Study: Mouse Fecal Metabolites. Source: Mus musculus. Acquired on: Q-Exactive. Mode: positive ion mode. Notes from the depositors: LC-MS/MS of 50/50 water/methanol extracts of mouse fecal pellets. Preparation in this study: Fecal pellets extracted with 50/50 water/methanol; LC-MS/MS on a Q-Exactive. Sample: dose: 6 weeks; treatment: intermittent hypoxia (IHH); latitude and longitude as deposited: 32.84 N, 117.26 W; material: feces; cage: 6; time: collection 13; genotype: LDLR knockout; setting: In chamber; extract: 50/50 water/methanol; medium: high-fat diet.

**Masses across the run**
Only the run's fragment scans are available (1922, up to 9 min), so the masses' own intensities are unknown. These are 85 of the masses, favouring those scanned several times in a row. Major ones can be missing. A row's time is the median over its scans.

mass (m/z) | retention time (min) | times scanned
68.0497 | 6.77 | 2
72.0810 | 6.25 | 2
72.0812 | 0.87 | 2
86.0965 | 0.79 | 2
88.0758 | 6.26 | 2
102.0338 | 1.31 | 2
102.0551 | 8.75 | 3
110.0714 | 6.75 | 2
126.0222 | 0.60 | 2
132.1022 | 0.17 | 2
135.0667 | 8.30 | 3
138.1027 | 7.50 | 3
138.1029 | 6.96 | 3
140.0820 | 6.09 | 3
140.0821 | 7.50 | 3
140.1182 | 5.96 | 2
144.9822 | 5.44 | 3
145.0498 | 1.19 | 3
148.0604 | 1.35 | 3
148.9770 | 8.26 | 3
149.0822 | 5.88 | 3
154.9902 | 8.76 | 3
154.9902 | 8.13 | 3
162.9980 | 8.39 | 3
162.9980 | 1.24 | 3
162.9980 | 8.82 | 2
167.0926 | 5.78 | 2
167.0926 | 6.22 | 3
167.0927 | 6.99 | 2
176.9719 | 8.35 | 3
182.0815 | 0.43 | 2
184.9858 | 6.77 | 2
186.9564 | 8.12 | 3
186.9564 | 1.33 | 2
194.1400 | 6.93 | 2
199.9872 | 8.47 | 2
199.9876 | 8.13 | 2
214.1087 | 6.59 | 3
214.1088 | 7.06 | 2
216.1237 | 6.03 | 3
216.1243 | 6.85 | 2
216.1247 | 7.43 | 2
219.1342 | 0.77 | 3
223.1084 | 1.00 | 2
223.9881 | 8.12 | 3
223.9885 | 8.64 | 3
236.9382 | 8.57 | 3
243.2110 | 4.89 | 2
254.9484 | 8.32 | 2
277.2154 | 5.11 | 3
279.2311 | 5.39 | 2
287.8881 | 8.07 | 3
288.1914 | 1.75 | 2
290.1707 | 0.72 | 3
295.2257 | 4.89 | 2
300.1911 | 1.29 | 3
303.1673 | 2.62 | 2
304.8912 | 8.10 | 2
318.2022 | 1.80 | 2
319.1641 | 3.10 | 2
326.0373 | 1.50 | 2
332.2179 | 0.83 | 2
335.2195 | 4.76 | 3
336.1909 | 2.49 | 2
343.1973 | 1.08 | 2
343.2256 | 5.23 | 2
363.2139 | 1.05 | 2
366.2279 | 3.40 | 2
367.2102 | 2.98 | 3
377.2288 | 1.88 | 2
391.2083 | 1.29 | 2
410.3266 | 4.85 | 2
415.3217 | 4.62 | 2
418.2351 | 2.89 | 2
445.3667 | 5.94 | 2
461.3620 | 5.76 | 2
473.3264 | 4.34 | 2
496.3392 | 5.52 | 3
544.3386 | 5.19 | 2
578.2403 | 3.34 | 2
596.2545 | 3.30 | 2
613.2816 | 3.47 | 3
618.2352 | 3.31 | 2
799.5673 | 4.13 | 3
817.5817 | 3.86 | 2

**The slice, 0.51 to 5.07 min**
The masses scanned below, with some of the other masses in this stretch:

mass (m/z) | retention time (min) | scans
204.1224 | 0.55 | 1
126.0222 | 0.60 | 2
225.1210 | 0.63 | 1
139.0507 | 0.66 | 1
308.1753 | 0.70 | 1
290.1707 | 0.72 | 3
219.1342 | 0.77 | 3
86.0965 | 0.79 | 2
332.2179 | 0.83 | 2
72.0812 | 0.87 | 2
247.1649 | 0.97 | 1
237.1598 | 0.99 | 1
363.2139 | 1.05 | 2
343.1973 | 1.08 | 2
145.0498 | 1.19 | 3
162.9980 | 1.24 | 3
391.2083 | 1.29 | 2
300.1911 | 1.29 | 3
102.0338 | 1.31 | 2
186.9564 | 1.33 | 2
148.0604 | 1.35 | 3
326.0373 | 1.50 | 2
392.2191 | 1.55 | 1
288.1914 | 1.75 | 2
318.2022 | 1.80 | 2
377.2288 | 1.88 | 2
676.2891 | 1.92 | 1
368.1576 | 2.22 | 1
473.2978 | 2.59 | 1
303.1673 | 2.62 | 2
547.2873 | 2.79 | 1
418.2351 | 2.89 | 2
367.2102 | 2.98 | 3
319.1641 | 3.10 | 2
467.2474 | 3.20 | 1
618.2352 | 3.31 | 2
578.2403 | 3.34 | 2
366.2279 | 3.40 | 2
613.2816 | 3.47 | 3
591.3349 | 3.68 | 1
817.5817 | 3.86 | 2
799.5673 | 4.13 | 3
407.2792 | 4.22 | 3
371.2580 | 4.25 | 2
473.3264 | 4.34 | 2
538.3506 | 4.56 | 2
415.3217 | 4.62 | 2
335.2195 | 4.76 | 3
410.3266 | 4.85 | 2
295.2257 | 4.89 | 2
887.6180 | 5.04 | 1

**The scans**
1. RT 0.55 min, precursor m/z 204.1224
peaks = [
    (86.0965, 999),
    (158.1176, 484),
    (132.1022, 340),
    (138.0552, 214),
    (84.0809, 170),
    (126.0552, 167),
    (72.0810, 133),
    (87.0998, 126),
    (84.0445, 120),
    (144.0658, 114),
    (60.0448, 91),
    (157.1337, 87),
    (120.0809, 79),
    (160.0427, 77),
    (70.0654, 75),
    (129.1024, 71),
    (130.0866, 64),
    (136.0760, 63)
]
Composition C9H18NO4+; not identified further. (p = 1.00). Likely class: Carboxylic acids and derivatives.
Assigned peaks:
  158.1176: C8H16NO2+ (loss of CH2O2)
  144.0658: C6H10NO3+ (loss of C3H8O)
  138.0552: C7H8NO2+
  136.0760: C8H10NO+
  132.1022: C6H14NO2+ (loss of C3H4O2)
  130.0866: C6H12NO2+ (loss of C3H6O2)
  126.0552: C6H8NO2+
  120.0809: C8H10N+
  86.0965: C5H12N+
  84.0809: C5H10N+
  84.0445: C4H6NO+
  72.0810: C4H10N+
  70.0654: C4H8N+
  60.0448: C2H6NO+

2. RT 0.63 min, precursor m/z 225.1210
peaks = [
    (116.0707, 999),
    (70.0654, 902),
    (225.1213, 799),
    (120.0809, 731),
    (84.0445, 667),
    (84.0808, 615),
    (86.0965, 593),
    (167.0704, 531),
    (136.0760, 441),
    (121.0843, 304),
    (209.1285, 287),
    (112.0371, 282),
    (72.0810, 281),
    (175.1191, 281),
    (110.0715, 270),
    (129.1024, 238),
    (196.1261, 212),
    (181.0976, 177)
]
Ion formula probably C9H18N2NaO3+. A better scan would help confirm this. (p = 0.88).
Assigned peaks:
  225.1213: precursor
  136.0760: C8H10NO+
  129.1024: C6H13N2O+ (loss of C3H5NaO2)
  120.0809: C8H10N+
  116.0707: C5H10NO2+
  112.0371: C3H7NNaO2+
  86.0965: C5H12N+
  84.0808: C5H10N+
  84.0445: C4H6NO+
  72.0810: C4H10N+
  70.0654: C4H8N+

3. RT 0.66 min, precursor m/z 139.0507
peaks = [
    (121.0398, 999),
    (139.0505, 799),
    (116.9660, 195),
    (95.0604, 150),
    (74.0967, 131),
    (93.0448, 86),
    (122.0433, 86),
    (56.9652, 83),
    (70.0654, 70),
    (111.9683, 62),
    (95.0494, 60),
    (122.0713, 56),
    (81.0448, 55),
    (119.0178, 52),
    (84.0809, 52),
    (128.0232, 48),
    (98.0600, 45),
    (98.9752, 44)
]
Ion C6H7N2O2+, likely [M+H]+ of C6H6N2O2; structure open. (p = 0.99).
Assigned peaks:
  139.0505: precursor
  121.0398: C6H5N2O+ (loss of H2O)
  95.0604: C5H7N2+ (loss of CO2)
  93.0448: C5H5N2+ (loss of CH2O2)
  81.0448: C4H5N2+ (loss of C2H2O2)
Candidates for C6H6N2O2 [M+H]+, with the chance of each:
  2-aminonicotinic acid, Nc1ncccc1C(=O)O: 0.11
  Urocanic acid, O=C(O)C=Cc1cnc[nH]1: 0.06
  4-aminonicotinic acid, Nc1ccncc1C(=O)O: 0.04
  Nicoxamat, O=C(NO)c1cccnc1: 0.04
  none of these: 0.75

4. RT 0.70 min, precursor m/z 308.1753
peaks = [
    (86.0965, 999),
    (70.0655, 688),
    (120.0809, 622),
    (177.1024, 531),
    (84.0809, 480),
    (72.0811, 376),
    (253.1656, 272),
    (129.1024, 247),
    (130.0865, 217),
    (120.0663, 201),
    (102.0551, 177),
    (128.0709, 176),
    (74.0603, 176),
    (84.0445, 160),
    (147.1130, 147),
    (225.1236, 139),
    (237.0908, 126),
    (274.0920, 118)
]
By mass alone: 120.0809 C8H10N+, 120.0663 C4H10NO3+, 102.0551 C4H8NO2+, 86.0965 C5H12N+, 84.0809 C5H10N+, 84.0445 C4H6NO+, 74.0603 C3H8NO+, 72.0811 C4H10N+, 70.0655 C4H8N+. No confident formula. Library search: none.

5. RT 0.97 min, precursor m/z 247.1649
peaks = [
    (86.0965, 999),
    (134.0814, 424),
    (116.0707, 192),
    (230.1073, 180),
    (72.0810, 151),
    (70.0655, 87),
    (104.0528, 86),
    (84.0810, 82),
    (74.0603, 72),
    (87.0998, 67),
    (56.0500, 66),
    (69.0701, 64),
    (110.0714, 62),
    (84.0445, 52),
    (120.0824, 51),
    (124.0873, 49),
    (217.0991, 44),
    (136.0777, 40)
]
Level 3: related to the [M+H]+ ion of Leu-Glu, CC(C)CC(N)C(=O)NC(CCC(=O)O)C(=O)O, with +H2 -O (-13.9793 Da). (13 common, 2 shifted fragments) Ion C11H23N2O4+, neutral C11H22N2O4. The formula is firmer than the structure.
Assigned peaks:
  134.0814: C5H12NO3+
  116.0707: C5H10NO2+
  86.0965: C5H12N+
  84.0810: C5H10N+
  84.0445: C4H6NO+
  72.0810: C4H10N+
  70.0655: C4H8N+
  69.0701: C5H9+

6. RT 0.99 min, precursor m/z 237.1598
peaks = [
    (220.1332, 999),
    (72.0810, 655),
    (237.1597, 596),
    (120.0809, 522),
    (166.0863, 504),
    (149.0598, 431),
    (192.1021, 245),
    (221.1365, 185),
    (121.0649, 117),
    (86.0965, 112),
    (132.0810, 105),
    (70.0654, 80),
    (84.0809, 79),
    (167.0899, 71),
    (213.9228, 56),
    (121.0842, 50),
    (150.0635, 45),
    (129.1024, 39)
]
Ion C13H21N2O2+, likely [M+H]+ of C13H20N2O2; structure open. (p = 0.97).
Assigned peaks:
  237.1597: precursor
  220.1332: C13H18NO2+ (loss of NH3)
  192.1021: C11H14NO2+ (loss of C2H7N)
  166.0863: C9H12NO2+ (loss of C4H9N)
  149.0598: C9H9O2+ (loss of C4H12N2)
  132.0810: C9H10N+
  121.0649: C8H9O+
  120.0809: C8H10N+
  86.0965: C5H12N+
  84.0809: C5H10N+
  72.0810: C4H10N+
  70.0654: C4H8N+
Candidates for C13H20N2O2 [M+H]+, with the chance of each:
  N-(4-aminobutyl)-3-(2-hydroxyphenyl)propanamide, NCCCCNC(=O)CCc1ccccc1O: 0.19
  N-(4-aminobutyl)-3-(4-hydroxyphenyl)propanimidic acid, NCCCCNC(=O)CCc1ccc(O)cc1: 0.18
  none of these: 0.63

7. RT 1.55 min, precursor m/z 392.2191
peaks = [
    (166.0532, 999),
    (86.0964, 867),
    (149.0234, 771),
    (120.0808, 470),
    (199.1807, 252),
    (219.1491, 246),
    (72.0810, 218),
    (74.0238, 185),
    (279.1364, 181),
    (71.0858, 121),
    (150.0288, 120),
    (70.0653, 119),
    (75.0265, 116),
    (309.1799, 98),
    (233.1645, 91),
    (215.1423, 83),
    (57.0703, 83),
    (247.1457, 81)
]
Ion C17H34N3O5S+, likely [M+H]+ of C17H33N3O5S; structure open. (p = 0.92). Likely class: Polypeptides.
Assigned peaks:
  309.1799: C16H25N2O4+
  279.1364: C11H23N2O4S+
  233.1645: C14H21N2O+
  215.1423: C15H19O+
  199.1807: C11H23N2O+
  166.0532: C5H12NO3S+
  149.0234: C8H5O3+
  120.0808: C8H10N+
  86.0964: C5H12N+
  75.0265: C3H7S+
  74.0238: C2H4NO2+
  72.0810: C4H10N+
  71.0858: C5H11+
  70.0653: C4H8N+
  57.0703: C4H9+

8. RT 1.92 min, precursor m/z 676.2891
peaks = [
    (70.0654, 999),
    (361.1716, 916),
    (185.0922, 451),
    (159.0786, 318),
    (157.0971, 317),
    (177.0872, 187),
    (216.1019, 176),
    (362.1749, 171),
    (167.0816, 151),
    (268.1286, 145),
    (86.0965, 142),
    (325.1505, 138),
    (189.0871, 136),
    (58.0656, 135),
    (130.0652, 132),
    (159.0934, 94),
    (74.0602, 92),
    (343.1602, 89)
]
Ion C30H42N7O11+, likely [M+H]+ of C30H41N7O11; structure open. (p = 0.92). Likely class: Polypeptides.
Assigned peaks:
  216.1019: C13H14NO2+
  185.0922: C8H13N2O3+
  167.0816: C8H11N2O2+
  159.0786: C9H9N3+•
  157.0971: C7H13N2O2+
  130.0652: C9H8N+
  86.0965: C5H12N+
  74.0602: C3H8NO+
  70.0654: C4H8N+
  58.0656: C3H8N+

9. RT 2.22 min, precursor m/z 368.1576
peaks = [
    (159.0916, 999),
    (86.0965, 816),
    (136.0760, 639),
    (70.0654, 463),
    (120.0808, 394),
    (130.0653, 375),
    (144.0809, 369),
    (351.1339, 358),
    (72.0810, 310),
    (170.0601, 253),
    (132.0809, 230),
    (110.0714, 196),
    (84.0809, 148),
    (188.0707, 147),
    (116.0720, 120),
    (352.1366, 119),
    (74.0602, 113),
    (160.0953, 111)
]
[M+H]+ of C20H21N3O4; probably Tryptophyltyrosine, NC(Cc1c[nH]c2ccccc12)C(=O)NC(Cc1ccc(O)cc1)C(=O)O or a near isomer. (p = 0.72). Likely class: Carboxylic acids and derivatives.
Assigned peaks:
  351.1339: C20H19N2O4+ (loss of NH3)
  188.0707: C11H10NO2+
  170.0601: C11H8NO+
  159.0916: C10H11N2+
  144.0809: C10H10N+
  136.0760: C8H10NO+
  132.0809: C9H10N+
  130.0653: C9H8N+
  120.0808: C8H10N+
  110.0714: C5H8N3+
  86.0965: C5H12N+
  84.0809: C5H10N+
  74.0602: C3H8NO+
  72.0810: C4H10N+
  70.0654: C4H8N+

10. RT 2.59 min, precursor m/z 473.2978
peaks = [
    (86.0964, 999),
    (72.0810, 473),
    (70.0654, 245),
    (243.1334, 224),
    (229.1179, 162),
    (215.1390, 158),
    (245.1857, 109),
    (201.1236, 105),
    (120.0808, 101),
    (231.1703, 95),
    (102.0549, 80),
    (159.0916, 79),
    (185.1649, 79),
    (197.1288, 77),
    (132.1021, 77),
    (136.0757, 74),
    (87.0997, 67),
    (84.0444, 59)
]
Ion C22H41N4O7+, likely [M+H]+ of C22H40N4O7; structure open. (p = 0.99).
Assigned peaks:
  245.1857: C12H25N2O3+
  243.1334: C11H19N2O4+
  231.1703: C11H23N2O3+
  229.1179: C10H17N2O4+
  215.1390: C10H19N2O3+
  201.1236: C9H17N2O3+
  197.1288: C10H17N2O2+
  185.1649: C10H21N2O+
  159.0916: C10H11N2+
  136.0757: C8H10NO+
  132.1021: C6H14NO2+
  120.0808: C8H10N+
  102.0549: C4H8NO2+
  86.0964: C5H12N+
  84.0444: C4H6NO+
  72.0810: C4H10N+
  70.0654: C4H8N+

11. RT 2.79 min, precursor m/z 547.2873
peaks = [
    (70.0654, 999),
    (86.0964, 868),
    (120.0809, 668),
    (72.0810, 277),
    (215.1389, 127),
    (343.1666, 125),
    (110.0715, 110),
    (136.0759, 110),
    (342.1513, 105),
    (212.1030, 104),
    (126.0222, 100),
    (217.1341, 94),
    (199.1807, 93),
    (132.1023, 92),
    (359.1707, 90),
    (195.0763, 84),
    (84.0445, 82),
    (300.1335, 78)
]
Ion C26H39N6O7+, likely [M+H]+ of C26H38N6O7; structure open. (p = 0.96). Likely class: Polypeptides.
Assigned peaks:
  359.1707: C18H23N4O4+
  343.1666: C19H23N2O4+
  342.1513: C23H20NO2+
  300.1335: C16H18N3O3+
  217.1341: C13H17N2O+
  215.1389: C10H19N2O3+
  212.1030: C9H14N3O3+
  199.1807: C11H23N2O+
  195.0763: C9H11N2O3+
  136.0759: C8H10NO+
  132.1023: C6H14NO2+
  120.0809: C8H10N+
  110.0715: C5H8N3+
  86.0964: C5H12N+
  84.0445: C4H6NO+
  72.0810: C4H10N+
  70.0654: C4H8N+

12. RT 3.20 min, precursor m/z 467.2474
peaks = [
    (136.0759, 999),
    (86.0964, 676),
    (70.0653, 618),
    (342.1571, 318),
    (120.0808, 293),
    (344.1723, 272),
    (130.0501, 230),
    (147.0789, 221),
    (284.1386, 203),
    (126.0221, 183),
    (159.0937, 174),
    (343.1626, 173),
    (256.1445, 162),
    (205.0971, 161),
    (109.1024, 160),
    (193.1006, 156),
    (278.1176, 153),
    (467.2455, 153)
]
By mass alone: 130.0501 C5H8NO3+, 120.0808 C8H10N+, 109.1024 C8H13+, 86.0964 C5H12N+, 70.0653 C4H8N+. No confident formula. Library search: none.

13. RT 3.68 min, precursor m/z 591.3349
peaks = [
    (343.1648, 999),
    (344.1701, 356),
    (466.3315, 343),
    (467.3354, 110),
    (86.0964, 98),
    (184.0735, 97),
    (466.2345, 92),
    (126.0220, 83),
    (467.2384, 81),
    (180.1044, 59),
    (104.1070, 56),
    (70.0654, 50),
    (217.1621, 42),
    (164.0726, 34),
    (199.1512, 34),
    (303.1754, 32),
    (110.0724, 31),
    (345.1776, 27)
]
By mass alone: 104.1070 C5H14NO+, 86.0964 C5H12N+, 70.0654 C4H8N+. No confident formula. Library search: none.

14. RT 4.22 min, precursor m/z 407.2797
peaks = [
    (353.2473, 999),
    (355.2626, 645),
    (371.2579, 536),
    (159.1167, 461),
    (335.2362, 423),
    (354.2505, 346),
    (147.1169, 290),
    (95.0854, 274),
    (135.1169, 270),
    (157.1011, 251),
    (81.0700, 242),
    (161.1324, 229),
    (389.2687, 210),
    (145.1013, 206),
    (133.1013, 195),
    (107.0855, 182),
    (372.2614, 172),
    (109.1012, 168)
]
Level 3: C24H38O5 | [M+H]+ | CC(CCC(=O)O)C1CCC2C3C(=O)C(O)C4CC(O)CCC4(C)C3CCC12C or isomer.
Assigned peaks:
  389.2687: C24H37O4+ (loss of H2O)
  371.2579: C24H35O3+ (loss of 2 H2O)
  353.2473: C24H33O2+ (loss of 3 H2O)
  335.2362: C24H31O+
  161.1324: C12H17+
  159.1167: C12H15+
  157.1011: C12H13+
  147.1169: C11H15+
  145.1013: C11H13+
  135.1169: C10H15+
  133.1013: C10H13+
  109.1012: C8H13+
  107.0855: C8H11+
  95.0854: C7H11+
  81.0700: C6H9+

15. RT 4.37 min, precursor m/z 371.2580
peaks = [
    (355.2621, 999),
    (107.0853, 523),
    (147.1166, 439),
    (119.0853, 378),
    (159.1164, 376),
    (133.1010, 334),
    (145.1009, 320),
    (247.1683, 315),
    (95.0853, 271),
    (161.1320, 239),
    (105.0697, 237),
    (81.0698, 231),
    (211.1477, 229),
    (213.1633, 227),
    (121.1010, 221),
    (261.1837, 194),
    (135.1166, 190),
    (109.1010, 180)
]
Elutes with scan 14, and together they fit one molecule, C24H38O5, as [M+H]+ there and [M+H-2H2O]+ here. That would make the ion C24H35O3+.
Assigned peaks:
  261.1837: C17H25O2+
  247.1683: C16H23O2+
  213.1633: C16H21+
  211.1477: C16H19+
  161.1320: C12H17+
  159.1164: C12H15+
  147.1166: C11H15+
  145.1009: C11H13+
  135.1166: C10H15+
  133.1010: C10H13+
  121.1010: C9H13+
  119.0853: C9H11+
  109.1010: C8H13+
  107.0853: C8H11+
  105.0697: C8H9+
  95.0853: C7H11+
  81.0698: C6H9+

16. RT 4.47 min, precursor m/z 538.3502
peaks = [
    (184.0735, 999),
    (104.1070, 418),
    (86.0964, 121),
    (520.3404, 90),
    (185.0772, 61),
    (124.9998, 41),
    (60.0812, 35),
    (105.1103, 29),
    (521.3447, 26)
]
Probably LPC 18:1;O, C26H52NO8P, as [M+H]+. (p = 0.90).
Assigned peaks:
  520.3404: C26H51NO7P+ (loss of H2O)
  184.0735: C5H15NO4P+
  124.9998: C2H6O4P+
  104.1070: C5H14NO+
  86.0964: C5H12N+

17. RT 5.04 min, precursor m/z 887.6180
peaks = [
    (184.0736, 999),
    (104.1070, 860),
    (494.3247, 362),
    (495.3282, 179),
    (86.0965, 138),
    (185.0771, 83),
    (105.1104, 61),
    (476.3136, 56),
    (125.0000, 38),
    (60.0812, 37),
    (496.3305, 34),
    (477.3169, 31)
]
By mass alone: 104.1070 C5H14NO+, 86.0965 C5H12N+. No confident formula. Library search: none.

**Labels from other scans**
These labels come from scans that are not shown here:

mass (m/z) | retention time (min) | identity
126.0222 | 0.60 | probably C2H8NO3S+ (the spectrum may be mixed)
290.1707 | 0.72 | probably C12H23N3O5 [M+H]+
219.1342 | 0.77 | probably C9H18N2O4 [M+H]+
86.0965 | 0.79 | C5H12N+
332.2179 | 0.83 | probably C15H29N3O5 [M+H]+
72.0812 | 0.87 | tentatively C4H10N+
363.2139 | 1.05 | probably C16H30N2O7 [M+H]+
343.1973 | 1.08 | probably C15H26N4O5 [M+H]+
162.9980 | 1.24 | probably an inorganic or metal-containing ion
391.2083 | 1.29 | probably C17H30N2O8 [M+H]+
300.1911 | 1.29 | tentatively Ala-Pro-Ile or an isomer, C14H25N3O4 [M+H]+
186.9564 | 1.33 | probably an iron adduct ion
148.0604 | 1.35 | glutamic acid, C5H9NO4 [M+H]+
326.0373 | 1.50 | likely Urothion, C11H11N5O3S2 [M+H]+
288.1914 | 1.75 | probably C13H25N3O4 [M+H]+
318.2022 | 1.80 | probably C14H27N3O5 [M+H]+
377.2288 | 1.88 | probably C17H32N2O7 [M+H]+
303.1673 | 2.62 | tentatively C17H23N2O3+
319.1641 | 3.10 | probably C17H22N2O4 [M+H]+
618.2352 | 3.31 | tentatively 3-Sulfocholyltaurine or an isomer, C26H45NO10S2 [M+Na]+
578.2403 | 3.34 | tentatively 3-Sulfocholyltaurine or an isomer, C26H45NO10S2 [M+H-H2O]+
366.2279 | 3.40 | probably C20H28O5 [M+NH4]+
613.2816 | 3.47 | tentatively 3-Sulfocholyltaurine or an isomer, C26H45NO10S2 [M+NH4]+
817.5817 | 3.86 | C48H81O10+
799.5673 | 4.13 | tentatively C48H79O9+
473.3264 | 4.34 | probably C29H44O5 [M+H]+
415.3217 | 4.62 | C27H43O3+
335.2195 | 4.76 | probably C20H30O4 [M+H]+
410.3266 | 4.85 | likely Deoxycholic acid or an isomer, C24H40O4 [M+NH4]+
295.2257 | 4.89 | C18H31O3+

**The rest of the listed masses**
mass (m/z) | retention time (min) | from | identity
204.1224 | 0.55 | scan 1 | C9H18NO4+
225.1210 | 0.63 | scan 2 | tentatively C9H18N2NaO3+
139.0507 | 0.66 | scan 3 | probably C6H6N2O2 [M+H]+
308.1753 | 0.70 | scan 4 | unknown
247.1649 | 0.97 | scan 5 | probably C11H22N2O4 [M+H]+
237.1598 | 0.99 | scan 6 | probably C13H20N2O2 [M+H]+
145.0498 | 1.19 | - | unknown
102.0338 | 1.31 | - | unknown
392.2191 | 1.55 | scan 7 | probably C17H33N3O5S [M+H]+
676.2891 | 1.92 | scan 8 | probably C30H41N7O11 [M+H]+
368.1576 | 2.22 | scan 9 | likely Tryptophyltyrosine or an isomer, C20H21N3O4 [M+H]+
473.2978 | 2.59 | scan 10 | probably C22H40N4O7 [M+H]+
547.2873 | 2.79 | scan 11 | probably C26H38N6O7 [M+H]+
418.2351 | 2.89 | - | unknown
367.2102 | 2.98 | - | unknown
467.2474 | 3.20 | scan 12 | unknown
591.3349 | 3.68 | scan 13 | unknown
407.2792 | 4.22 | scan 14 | tentatively CC(CCC(=O)O)C1CCC2C3C(=O)C(O)C4CC(O)CCC4(C)C3CCC12C or an isomer, C24H38O5 [M+H]+
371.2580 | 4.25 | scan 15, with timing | probably [M+H-2H2O]+ of the molecule that gives 407.2792 (C24H38O5)
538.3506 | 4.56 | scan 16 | likely LPC 18:1;O, C26H52NO8P [M+H]+
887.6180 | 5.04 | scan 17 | unknown

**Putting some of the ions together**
- At 4.22 min, 2 masses probably come from one molecule, tentatively CC(CCC(=O)O)C1CCC2C3C(=O)C(O)C4CC(O)CCC4(C)C3CCC12C or an isomer (C24H38O5): 407.2792 [M+H]+ and 371.2580 [M+H-2H2O]+.